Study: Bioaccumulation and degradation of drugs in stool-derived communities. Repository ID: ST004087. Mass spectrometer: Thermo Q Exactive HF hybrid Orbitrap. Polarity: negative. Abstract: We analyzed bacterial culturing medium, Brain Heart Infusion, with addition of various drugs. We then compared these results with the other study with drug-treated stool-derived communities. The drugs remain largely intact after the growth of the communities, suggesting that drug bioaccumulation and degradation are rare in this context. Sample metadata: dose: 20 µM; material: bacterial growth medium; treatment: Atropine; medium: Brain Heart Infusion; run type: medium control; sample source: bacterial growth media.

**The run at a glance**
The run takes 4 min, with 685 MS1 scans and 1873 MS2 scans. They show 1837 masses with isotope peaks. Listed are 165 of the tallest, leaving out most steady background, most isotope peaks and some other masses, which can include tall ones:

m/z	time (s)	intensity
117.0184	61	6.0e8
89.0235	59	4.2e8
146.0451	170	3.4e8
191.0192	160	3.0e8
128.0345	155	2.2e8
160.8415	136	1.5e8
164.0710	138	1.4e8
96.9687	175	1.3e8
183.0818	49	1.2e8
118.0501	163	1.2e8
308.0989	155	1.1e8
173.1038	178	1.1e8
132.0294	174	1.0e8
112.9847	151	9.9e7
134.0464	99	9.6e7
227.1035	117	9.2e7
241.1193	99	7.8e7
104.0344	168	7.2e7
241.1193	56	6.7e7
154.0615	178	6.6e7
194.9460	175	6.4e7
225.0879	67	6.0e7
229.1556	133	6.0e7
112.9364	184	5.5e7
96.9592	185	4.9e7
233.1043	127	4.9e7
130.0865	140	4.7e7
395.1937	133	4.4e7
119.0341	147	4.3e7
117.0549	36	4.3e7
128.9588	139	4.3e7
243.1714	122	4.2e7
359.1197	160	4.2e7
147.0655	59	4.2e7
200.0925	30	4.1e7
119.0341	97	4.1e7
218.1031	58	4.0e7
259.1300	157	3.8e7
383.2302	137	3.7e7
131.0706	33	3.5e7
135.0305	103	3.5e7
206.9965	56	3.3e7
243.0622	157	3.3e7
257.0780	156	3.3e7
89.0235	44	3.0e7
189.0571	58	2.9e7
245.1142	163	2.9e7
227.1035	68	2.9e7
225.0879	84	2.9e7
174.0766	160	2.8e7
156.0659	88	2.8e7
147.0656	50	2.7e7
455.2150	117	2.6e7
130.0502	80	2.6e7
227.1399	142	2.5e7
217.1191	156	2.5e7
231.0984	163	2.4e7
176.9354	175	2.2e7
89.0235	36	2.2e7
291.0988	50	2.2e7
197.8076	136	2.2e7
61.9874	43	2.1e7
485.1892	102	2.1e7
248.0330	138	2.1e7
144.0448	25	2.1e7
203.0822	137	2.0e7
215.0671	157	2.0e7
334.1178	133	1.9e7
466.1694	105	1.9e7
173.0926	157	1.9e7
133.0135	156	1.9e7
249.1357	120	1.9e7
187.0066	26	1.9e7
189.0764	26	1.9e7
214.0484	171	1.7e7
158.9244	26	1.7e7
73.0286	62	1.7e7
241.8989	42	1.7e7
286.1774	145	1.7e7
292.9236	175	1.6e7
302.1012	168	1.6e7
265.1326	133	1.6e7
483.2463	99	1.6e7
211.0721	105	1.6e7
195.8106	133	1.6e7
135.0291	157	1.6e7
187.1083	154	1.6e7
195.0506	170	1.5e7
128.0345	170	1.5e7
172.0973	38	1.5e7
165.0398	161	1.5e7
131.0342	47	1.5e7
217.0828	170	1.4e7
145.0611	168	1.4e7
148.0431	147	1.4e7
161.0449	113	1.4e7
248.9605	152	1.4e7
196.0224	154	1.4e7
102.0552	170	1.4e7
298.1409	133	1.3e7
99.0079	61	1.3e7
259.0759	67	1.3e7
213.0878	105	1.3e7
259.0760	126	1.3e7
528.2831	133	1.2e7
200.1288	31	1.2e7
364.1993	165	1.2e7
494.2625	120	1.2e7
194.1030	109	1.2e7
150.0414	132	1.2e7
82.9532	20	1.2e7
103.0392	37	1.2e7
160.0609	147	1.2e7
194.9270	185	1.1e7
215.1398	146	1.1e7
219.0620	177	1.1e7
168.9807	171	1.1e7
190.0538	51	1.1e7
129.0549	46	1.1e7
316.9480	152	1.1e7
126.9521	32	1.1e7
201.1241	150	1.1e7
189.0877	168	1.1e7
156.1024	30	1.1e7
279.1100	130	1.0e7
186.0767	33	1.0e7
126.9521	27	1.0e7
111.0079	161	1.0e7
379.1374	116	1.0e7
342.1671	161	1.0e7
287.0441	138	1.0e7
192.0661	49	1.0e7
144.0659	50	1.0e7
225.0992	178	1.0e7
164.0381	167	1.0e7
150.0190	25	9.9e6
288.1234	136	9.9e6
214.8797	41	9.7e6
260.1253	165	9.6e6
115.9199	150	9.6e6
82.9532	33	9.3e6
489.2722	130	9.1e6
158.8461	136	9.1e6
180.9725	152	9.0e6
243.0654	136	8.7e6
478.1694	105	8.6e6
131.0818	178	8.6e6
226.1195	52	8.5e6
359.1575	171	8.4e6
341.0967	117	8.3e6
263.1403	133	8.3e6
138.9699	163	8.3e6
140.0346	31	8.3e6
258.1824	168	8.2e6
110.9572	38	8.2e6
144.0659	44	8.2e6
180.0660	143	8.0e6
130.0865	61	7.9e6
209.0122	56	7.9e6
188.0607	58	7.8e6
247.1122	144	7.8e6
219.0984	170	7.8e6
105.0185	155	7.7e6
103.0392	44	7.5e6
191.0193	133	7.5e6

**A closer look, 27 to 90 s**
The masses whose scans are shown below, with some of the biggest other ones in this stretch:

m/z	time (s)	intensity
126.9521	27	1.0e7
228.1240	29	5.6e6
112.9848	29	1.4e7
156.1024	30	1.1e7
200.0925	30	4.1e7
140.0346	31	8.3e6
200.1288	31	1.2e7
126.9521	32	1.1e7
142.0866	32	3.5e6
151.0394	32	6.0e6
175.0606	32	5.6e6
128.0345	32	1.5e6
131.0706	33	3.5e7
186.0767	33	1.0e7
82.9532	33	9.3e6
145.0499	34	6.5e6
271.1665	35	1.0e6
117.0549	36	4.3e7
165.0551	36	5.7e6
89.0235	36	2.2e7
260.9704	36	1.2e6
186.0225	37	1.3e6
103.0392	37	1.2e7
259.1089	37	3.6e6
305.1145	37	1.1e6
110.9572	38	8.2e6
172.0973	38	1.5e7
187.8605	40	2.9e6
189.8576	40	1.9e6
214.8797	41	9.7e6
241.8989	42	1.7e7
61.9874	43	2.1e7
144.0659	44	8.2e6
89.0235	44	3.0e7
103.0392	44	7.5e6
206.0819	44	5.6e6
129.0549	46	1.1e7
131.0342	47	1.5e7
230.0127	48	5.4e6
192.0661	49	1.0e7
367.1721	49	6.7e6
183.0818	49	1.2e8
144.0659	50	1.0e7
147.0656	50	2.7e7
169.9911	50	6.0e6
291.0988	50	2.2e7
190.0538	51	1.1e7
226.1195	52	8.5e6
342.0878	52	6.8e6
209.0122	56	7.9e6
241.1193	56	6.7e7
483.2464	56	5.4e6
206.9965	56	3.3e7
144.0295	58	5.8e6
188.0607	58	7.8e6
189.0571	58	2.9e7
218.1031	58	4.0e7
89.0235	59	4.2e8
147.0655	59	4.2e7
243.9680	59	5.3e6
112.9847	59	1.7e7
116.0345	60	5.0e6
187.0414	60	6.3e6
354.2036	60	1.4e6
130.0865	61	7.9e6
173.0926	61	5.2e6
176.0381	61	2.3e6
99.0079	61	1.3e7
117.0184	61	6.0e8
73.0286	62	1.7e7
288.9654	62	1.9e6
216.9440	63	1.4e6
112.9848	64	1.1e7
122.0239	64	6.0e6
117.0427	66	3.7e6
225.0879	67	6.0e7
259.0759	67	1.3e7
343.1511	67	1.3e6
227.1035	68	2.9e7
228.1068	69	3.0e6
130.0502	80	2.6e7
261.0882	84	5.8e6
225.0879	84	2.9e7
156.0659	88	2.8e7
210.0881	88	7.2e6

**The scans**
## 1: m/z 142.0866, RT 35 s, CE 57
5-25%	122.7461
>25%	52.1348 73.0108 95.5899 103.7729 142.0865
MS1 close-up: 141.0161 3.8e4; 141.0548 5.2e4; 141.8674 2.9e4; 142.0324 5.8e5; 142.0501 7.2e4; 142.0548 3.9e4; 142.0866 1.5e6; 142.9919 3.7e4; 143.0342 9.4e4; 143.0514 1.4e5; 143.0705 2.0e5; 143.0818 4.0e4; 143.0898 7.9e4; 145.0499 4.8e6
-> Composition C7H12NO2-; not identified further. A better scan would help confirm this. Much of the strong signal is not assigned to this ion.

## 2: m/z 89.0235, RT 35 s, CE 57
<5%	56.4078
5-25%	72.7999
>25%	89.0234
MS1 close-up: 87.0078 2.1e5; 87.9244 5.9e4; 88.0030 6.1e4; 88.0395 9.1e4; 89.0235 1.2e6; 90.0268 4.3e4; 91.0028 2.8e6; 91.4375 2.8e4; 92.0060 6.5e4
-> Tentative composition C3H5O3-. Possibly formed in the source.

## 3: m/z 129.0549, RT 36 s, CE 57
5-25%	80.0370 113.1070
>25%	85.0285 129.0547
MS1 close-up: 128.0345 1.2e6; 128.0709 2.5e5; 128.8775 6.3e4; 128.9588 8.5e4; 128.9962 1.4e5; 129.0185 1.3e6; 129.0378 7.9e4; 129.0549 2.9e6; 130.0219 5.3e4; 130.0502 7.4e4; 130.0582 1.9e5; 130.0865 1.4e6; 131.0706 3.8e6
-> C6H9O3-; most likely C6H10O3 as [M-H]-. No structure assigned. (p = 0.84).
Candidates for C6H10O3 [M-H]-, with the chance of each: 2-Oxohexanoic acid, CCCCC(=O)C(=O)O 0.28; 4-hydroxy-2-methylidenepentanoic acid, C=C(CC(C)O)C(=O)O 0.04; 4-methyl-2-oxopentanoic acid, CC(C)CC(=O)C(=O)O 0.04; none of these 0.64

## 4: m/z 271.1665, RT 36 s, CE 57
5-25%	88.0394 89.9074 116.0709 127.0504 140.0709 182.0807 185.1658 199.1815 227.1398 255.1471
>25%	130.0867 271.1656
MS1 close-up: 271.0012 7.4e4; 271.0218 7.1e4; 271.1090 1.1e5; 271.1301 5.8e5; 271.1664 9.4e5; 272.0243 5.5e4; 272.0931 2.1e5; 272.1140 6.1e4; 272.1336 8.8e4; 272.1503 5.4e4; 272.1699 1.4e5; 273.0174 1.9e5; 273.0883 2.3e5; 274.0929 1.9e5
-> Losses from the precursor: C3H2O3 to 185.1658. Peaks explained: 227.1398 C11H19N2O3-, 199.1815 C11H23N2O-, 185.1658 C10H21N2O-, 130.0867 C6H12NO2-, 116.0709 C5H10NO2-, 88.0394 C3H6NO2-. Tentative composition C13H23N2O4-. (p = 0.83).
Candidates for C13H24N2O4 [M-H]-, with the chance of each: CC(=O)NC(C(=O)NC(CC(C)C)C(=O)O)C(C)C 0.07; CC(=O)NC(CC(C)C)C(=O)NC(C(=O)O)C(C)C 0.05; none of these 0.88

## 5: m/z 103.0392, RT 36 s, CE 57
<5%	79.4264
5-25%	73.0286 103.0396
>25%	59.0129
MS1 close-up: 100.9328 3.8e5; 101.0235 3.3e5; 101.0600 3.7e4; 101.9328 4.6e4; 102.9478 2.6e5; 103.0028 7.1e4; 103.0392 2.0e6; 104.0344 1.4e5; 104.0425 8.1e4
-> Losses from the precursor: CH2O to 73.0286. Fragment formulas: 73.0286 C3H5O2-, 59.0129 C2H3O2-. Composition C4H7O3-; not identified further. (p = 1.00)

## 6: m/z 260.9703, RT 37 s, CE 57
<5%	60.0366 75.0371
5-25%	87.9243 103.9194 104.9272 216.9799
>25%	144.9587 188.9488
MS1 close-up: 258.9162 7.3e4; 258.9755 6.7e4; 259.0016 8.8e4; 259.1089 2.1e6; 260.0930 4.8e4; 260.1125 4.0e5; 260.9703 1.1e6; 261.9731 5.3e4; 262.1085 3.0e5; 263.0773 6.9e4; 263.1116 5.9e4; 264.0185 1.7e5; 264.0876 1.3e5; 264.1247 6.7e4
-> Reads as inorganic or metal-containing ion. (p = 0.80)

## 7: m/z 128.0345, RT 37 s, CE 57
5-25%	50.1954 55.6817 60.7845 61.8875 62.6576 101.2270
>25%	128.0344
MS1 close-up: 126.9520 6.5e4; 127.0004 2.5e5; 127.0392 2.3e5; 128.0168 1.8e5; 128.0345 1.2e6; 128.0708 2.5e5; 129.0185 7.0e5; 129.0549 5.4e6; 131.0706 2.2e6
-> Tentative composition C5H6NO3-. A better scan would help confirm this.

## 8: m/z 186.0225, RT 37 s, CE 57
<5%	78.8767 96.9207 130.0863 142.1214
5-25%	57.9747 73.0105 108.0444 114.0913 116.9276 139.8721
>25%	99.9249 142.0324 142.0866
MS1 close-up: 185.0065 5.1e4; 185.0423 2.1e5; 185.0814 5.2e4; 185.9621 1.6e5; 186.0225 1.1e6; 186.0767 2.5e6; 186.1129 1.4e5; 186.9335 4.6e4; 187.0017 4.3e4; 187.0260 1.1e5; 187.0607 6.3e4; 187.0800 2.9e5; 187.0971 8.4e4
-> Losses from the precursor: CO2 to 142.0324. Assigned ions: 142.0324 C6H8NOS-, 108.0444 C6H6NO-, 73.0105 C3H5S-. Tentative composition C7H8NO3S-. Much of the strong signal is not assigned to this ion. The spectrum may be mixed.

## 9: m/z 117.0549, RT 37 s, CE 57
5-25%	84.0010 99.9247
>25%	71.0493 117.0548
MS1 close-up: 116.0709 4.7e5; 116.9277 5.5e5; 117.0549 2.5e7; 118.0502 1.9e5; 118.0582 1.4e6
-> Losses from the precursor: CH2O2 to 71.0493. Tentative composition C5H9O3-. (p = 0.78)

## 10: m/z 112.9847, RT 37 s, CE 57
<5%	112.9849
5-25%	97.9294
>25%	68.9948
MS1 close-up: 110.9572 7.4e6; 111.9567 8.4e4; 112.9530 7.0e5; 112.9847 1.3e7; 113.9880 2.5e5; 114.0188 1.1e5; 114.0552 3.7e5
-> Losses from the precursor: CO2 to 68.9948. Likely Trifluoroacetic acid, O=C(O)C(F)(F)F (C2HF3O2, [M-H]-). (p = 0.82).
Candidates for C2HF3O2 [M-H]-, with the chance of each: Trifluoroacetic acid, O=C(O)C(F)(F)F 0.82; none of these 0.18

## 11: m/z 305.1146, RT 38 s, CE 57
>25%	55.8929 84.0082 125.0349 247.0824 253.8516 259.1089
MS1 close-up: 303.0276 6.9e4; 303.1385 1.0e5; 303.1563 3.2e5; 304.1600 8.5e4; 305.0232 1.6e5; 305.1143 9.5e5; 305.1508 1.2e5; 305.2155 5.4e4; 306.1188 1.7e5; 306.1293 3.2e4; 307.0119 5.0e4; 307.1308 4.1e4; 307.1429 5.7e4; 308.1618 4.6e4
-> Losses from the precursor: CH2O2 to 259.1089. Tentative composition C15H17N2O5-. A better scan would help confirm this. (p = 0.75)

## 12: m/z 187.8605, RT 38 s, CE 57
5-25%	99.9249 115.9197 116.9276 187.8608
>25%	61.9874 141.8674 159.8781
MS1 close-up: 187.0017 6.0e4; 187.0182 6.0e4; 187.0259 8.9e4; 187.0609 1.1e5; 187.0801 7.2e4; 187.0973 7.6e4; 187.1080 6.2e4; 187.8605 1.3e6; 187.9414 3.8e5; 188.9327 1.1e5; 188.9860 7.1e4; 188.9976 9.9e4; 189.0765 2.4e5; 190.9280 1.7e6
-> Reads as inorganic or metal-containing ion. (p = 0.80)

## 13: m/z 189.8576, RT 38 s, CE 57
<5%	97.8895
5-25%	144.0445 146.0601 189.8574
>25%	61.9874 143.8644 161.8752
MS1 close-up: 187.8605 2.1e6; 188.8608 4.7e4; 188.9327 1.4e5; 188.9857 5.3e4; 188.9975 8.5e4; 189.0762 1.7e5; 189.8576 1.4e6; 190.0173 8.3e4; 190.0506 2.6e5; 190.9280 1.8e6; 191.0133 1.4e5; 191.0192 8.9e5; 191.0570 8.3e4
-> Reads as inorganic or metal-containing ion. A better scan would help confirm this. (p = 0.78)

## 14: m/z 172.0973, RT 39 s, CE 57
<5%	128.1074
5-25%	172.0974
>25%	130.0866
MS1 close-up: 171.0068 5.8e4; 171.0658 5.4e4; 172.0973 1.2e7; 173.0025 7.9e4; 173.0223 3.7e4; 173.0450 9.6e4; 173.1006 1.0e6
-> Losses from the precursor: C2H2O to 130.0866. [M-H]- of C8H15NO3; a weak lead is N-acetyl-l-leucine, CC(=O)NC(CC(C)C)C(=O)O or something close to it. (p = 0.52) Class: Carboxylic acids and derivatives.

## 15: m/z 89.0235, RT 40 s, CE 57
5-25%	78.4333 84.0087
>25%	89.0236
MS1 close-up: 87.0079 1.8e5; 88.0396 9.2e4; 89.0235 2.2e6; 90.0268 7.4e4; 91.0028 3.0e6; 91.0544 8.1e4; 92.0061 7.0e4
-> Composition C3H5O3-; not identified further. A better scan would help confirm this.

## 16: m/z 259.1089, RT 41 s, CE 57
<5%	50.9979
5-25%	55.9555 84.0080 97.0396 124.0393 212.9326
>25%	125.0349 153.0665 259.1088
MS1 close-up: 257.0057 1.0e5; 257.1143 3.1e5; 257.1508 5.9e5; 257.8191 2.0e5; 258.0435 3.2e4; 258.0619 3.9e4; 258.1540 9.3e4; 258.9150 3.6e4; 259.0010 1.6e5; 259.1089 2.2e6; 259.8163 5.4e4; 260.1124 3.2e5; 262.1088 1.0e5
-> Peaks explained: 153.0665 C7H9N2O2-, 125.0349 C5H5N2O2-. Putatively cyclo(tyrosyl-prolyl) (C14H16N2O3, [M-H]-): O=C1C(Cc2ccc(O)cc2)N=C(O)C2CCCN12 Regioisomers cannot be ruled out by MS2.

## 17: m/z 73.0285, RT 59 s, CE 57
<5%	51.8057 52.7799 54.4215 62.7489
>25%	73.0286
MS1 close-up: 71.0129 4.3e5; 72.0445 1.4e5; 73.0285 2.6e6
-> Tentative composition C3H5O2-. Possibly formed in the source.

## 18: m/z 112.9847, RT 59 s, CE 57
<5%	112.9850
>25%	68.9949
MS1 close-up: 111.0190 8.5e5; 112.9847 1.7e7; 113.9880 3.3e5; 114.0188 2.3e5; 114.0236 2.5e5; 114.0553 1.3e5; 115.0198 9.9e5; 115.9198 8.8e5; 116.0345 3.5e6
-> Losses from the precursor: CO2 to 68.9949. Likely Trifluoroacetic acid, O=C(O)C(F)(F)F (C2HF3O2, [M-H]-). (p = 0.77). Class: Carboxylic acids and derivatives. A better scan would help confirm this.
Candidates for C2HF3O2 [M-H]-, with the chance of each: Trifluoroacetic acid, O=C(O)C(F)(F)F 0.77; none of these 0.23

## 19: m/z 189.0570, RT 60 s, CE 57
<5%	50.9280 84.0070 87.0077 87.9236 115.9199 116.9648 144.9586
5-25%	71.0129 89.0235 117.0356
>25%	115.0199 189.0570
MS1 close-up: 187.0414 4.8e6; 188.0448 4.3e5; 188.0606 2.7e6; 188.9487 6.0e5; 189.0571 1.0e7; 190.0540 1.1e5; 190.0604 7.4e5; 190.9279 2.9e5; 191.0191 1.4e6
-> Tentative formulas, best first: C8H13O3S-, score 0.62. If right, neutral C8H14O3S, [M-H]-. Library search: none.

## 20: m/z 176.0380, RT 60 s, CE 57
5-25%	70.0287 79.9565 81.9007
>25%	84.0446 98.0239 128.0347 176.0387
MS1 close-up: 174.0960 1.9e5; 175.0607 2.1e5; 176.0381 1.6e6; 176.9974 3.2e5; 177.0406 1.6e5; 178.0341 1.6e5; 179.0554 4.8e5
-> Losses from the precursor: CH4S to 128.0347. Likely N-formyl-l-methionine, CSCCC(NC=O)C(=O)O (C6H11NO3S, [M-H]-). (p = 0.74).
Candidates for C6H11NO3S [M-H]-, with the chance of each: N-formyl-l-methionine, CSCCC(NC=O)C(=O)O 0.74; none of these 0.26

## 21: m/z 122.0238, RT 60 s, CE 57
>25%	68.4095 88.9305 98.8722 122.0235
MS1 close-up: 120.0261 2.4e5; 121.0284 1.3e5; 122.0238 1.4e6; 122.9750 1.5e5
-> Tentative composition C6H4NO2-. A better scan would help confirm this. Much of the strong signal is not assigned to this ion.

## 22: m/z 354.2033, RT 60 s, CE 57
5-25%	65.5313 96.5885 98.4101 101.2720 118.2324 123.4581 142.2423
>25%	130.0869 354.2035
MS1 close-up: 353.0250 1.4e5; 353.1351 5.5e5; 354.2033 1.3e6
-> Tentative composition C17H28N3O5-. A better scan would help confirm this.

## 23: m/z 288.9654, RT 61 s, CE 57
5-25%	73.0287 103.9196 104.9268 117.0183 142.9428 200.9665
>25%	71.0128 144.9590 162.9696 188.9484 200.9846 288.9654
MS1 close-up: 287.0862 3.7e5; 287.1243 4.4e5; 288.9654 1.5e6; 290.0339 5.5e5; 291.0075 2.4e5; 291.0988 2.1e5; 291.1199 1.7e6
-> Reads as inorganic or metal-containing ion. (p = 0.80)

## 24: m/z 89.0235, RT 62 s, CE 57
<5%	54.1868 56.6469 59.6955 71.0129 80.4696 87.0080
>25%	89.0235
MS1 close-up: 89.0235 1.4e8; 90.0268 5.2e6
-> Losses from the precursor: H2O to 71.0129. Composition C3H5O3-; not identified further. A better scan would help confirm this.

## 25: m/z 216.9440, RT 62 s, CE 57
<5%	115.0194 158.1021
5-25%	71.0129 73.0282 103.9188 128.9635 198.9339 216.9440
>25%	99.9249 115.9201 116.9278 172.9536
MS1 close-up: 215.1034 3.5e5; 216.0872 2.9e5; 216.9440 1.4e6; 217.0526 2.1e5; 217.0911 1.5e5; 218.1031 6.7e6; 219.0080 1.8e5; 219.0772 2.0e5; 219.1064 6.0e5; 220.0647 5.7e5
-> Reads as inorganic or metal-containing ion. (p = 0.80)

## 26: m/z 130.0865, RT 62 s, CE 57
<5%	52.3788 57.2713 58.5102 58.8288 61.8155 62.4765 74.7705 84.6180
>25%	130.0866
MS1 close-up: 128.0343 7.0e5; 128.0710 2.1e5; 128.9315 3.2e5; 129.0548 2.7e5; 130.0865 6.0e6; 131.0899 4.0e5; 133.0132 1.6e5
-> Tentative composition C6H12NO2-. A better scan would help confirm this.

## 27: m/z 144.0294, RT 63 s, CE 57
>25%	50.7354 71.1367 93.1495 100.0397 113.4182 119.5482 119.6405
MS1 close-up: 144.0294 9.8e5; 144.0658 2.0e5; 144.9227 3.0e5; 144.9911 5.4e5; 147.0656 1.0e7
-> Losses from the precursor: CO2 to 100.0397. Composition C5H6NO4-; not identified further. A better scan would help confirm this. Much of the strong signal is not assigned to this ion.

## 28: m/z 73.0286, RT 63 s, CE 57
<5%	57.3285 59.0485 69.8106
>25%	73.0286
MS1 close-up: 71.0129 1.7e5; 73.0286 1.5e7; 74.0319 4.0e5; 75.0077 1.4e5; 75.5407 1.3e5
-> Composition C3H5O2-; not identified further. Possibly formed in the source.

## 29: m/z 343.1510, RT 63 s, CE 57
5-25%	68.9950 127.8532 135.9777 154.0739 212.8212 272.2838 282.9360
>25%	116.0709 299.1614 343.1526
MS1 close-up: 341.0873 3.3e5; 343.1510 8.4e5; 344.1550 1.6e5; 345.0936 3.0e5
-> Losses from the precursor: CO2 to 299.1614. Peaks explained: 299.1614 C14H23N2O5-, 116.0709 C5H10NO2-. Tentative composition C15H23N2O7-. (p = 0.71)

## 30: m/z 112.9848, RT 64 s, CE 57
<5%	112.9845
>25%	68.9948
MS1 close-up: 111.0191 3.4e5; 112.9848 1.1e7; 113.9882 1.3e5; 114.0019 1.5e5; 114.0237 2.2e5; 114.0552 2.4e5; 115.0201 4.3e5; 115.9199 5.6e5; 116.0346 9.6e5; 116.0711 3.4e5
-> Losses from the precursor: CO2 to 68.9948. Likely Trifluoroacetic acid, O=C(O)C(F)(F)F (C2HF3O2, [M-H]-). A better scan would help confirm this. (p = 0.76).
Candidates for C2HF3O2 [M-H]-, with the chance of each: Trifluoroacetic acid, O=C(O)C(F)(F)F 0.76; none of these 0.24

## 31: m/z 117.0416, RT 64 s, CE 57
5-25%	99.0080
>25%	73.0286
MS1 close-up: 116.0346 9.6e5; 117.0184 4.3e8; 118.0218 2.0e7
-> Tentative composition C2H5N4O2-. A better scan would help confirm this. (p = 0.75) The spectrum may be mixed.
Candidates for C2H6N4O2 [M-H]-, with the chance of each: Biurea, NC(=O)NNC(N)=O 0.18; none of these 0.82

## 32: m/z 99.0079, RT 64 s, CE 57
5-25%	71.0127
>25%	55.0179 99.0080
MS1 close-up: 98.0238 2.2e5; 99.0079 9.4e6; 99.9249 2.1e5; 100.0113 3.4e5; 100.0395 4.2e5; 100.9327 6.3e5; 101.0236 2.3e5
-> Losses from the precursor: CO to 71.0127, CO2 to 55.0179. C4H3O3-; most likely C4H4O3 as [M-H]-. No structure assigned. A better scan would help confirm this. (p = 0.81).
Candidates for C4H4O3 [M-H]-, with the chance of each: Succinic anhydride, O=C1CCC(=O)O1 0.30; 3-acetyloxiran-2-one, CC(=O)C1OC1=O 0.03; none of these 0.67

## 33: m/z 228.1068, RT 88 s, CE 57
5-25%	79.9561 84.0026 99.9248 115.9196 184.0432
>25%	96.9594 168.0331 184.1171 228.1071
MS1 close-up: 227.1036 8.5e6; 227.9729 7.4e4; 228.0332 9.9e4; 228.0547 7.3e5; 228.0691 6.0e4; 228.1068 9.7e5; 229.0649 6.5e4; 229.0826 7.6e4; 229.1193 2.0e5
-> Losses from the precursor: CO2 to 184.1171. Composition C10H15N2O4-; not identified further. The selected precursor is its M+1 isotope peak. The spectrum may be mixed.

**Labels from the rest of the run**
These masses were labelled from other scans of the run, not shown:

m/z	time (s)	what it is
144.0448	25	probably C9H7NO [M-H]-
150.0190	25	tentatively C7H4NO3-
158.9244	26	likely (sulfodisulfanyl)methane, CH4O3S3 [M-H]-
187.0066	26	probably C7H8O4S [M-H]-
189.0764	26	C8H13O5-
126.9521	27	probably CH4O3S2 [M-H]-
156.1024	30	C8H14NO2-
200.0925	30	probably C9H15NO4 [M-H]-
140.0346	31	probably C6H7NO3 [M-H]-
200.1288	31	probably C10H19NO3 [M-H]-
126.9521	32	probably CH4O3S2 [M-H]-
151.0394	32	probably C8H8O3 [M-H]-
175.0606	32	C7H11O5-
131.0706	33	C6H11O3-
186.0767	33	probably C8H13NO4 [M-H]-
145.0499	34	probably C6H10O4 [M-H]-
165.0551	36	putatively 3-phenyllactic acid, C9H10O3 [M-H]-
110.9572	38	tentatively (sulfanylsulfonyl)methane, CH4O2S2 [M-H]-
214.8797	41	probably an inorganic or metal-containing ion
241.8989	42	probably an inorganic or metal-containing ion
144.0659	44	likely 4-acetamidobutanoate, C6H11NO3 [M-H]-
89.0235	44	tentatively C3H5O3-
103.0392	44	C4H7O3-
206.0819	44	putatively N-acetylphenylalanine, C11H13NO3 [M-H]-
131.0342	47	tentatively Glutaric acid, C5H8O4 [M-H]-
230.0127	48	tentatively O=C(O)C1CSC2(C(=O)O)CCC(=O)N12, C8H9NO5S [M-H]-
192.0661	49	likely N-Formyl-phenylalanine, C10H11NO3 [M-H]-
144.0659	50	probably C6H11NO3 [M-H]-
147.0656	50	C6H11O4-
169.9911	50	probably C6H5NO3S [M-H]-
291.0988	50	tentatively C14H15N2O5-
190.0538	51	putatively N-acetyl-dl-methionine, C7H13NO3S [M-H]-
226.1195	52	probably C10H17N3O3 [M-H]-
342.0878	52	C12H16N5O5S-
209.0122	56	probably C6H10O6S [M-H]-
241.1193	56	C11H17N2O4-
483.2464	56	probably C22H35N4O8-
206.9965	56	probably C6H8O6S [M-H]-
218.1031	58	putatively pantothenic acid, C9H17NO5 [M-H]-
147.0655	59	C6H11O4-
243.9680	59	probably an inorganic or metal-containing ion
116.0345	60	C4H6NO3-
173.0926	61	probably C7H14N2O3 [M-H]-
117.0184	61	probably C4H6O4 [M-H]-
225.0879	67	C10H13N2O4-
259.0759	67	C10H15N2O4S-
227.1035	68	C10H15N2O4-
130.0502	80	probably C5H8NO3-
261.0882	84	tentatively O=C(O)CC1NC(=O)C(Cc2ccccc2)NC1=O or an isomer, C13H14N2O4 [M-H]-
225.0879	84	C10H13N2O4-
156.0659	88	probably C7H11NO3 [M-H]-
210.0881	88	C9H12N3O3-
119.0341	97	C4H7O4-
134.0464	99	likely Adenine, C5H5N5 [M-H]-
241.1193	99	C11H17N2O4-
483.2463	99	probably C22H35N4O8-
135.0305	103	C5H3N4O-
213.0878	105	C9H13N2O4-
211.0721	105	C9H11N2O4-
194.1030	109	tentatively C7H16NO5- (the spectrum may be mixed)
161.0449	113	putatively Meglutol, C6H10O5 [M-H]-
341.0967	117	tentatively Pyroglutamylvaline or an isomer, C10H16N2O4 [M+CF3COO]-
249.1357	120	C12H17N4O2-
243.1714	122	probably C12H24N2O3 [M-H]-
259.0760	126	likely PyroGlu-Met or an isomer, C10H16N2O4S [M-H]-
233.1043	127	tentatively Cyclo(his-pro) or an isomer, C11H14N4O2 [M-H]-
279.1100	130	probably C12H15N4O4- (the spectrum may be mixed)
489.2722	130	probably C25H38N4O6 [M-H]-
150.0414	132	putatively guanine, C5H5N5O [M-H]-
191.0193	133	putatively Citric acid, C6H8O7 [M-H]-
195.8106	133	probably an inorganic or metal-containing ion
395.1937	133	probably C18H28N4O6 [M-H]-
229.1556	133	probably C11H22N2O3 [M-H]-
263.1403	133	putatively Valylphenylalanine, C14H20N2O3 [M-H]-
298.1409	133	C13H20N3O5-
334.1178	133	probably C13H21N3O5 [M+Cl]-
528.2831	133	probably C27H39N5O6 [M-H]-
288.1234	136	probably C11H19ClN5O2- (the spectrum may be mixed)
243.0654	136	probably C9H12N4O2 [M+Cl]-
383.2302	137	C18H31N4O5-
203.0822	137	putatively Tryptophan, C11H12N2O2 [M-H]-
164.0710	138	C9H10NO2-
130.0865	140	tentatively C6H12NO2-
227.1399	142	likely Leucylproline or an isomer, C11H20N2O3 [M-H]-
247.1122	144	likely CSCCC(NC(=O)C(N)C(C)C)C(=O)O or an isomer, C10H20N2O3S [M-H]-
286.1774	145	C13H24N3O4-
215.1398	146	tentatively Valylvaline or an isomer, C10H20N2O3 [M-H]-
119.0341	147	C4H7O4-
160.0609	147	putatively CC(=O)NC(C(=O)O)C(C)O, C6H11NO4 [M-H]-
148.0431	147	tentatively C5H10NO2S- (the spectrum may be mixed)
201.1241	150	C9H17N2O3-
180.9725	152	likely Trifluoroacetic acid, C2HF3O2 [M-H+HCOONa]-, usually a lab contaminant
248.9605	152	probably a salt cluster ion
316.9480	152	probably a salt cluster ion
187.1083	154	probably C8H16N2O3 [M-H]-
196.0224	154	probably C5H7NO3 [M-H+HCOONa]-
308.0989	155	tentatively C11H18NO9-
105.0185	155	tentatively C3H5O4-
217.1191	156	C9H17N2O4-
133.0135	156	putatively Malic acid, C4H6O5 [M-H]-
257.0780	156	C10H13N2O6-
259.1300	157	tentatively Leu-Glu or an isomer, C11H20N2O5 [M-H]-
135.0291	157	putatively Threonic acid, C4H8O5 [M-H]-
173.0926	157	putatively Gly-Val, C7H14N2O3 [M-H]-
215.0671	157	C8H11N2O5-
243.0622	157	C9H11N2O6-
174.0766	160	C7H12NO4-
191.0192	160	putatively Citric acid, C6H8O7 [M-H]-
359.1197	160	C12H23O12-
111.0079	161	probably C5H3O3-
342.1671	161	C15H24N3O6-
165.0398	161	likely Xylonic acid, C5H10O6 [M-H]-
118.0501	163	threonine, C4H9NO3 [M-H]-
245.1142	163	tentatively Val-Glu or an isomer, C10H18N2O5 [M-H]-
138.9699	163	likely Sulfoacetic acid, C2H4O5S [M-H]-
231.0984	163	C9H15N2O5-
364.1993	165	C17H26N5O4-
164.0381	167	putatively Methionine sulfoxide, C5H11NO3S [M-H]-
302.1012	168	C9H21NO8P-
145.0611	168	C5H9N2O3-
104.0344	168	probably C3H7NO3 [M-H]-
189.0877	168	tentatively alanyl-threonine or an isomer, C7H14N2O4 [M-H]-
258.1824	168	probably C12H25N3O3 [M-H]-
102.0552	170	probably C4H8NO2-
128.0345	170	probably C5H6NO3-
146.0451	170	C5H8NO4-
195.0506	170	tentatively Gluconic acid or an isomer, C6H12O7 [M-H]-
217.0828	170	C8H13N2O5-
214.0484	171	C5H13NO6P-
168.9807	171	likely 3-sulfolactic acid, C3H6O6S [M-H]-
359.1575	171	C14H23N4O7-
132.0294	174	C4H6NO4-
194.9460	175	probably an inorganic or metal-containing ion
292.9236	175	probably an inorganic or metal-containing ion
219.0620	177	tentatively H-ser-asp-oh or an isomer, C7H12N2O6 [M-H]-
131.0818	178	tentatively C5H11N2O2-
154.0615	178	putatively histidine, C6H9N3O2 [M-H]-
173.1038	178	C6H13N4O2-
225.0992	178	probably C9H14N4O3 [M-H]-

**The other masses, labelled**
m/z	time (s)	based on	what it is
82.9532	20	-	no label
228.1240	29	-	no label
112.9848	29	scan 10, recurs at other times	likely Trifluoroacetic acid, C2HF3O2 [M-H]-, usually a lab contaminant (perhaps background, or a peak's tail)
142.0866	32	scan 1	probably C7H12NO2- (the spectrum may be mixed)
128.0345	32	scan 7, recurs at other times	tentatively C5H6NO3- (perhaps background, or a peak's tail)
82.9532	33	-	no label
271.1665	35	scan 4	tentatively C13H23N2O4-
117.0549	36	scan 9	tentatively C5H9O3-
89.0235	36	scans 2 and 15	tentatively C3H5O3-
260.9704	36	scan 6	probably an inorganic or metal-containing ion
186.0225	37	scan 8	tentatively C7H8NO3S- (the spectrum may be mixed)
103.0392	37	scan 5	C4H7O3-
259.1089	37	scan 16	putatively cyclo(tyrosyl-prolyl), C14H16N2O3 [M-H]-
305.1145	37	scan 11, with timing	probably [M+HCOO]- of the molecule that gives 259.1089 (putatively cyclo(tyrosyl-prolyl))
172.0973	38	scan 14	tentatively N-acetyl-l-leucine or an isomer, C8H15NO3 [M-H]-
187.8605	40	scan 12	probably an inorganic or metal-containing ion
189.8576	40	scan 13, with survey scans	probably an isotope peak of 187.8605
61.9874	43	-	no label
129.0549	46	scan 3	probably C6H10O3 [M-H]-
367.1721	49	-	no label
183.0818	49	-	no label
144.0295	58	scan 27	probably C5H6NO4- (the spectrum may be mixed)
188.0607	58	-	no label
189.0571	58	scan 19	no label
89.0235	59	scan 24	probably C3H5O3-
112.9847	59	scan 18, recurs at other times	likely Trifluoroacetic acid, C2HF3O2 [M-H]-, usually a lab contaminant (perhaps background, or a peak's tail)
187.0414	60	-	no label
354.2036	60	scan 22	tentatively C17H28N3O5-
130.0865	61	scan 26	tentatively C6H12NO2-
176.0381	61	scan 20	likely N-formyl-l-methionine, C6H11NO3S [M-H]-
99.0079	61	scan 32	probably C4H4O3 [M-H]-
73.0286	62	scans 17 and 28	tentatively C3H5O2-
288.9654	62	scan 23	probably an inorganic or metal-containing ion
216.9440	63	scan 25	probably an inorganic or metal-containing ion
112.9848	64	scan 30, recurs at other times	likely Trifluoroacetic acid, C2HF3O2 [M-H]-, usually a lab contaminant (perhaps background, or a peak's tail)
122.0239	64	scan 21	tentatively C6H4NO2- (the spectrum may be mixed)
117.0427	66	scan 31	tentatively C2H5N4O2- (the spectrum may be mixed)
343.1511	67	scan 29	tentatively C15H23N2O7-
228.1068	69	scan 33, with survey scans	probably an isotope peak of 227.1035
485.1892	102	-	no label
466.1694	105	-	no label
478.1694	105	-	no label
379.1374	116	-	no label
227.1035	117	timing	probably [M-H]- of the molecule that gives 341.0967 (tentatively Pyroglutamylvaline or an isomer)
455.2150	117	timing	probably [2M-H]- of the molecule that gives 341.0967 (tentatively Pyroglutamylvaline or an isomer)
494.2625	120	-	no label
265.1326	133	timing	probably [M+Cl]- of the molecule that gives 229.1556 (C11H22N2O3)
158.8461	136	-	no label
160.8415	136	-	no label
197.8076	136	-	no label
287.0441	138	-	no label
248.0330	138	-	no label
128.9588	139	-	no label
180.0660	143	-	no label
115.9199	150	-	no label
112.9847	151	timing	probably [M-H]- of the molecule that gives 180.9725 (likely Trifluoroacetic acid), usually a lab contaminant
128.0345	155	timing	probably [M-H]- of the molecule that gives 196.0224 (C5H7NO3)
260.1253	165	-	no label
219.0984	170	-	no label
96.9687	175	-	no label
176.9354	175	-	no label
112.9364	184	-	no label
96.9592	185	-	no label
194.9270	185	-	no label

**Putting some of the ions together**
- At 37 s, 2 masses probably come from one molecule, putatively cyclo(tyrosyl-prolyl) (C14H16N2O3): 259.1089 [M-H]- and 305.1145 [M+HCOO]-.
- At 117 s, 3 masses probably come from one molecule, tentatively Pyroglutamylvaline or an isomer (C10H16N2O4): 341.0967 [M+CF3COO]-, 227.1035 [M-H]- and 455.2150 [2M-H]-.
- At 133 s, 2 masses probably come from one molecule, C11H22N2O3: 229.1556 [M-H]- and 265.1326 [M+Cl]-.
- At 152 s, 2 masses probably come from one molecule, likely Trifluoroacetic acid (C2HF3O2), usually a lab contaminant: 180.9725 [M-H+HCOONa]- and 112.9847 [M-H]-.
- At 154 s, 2 masses probably come from one molecule, C5H7NO3: 196.0224 [M-H+HCOONa]- and 128.0345 [M-H]-.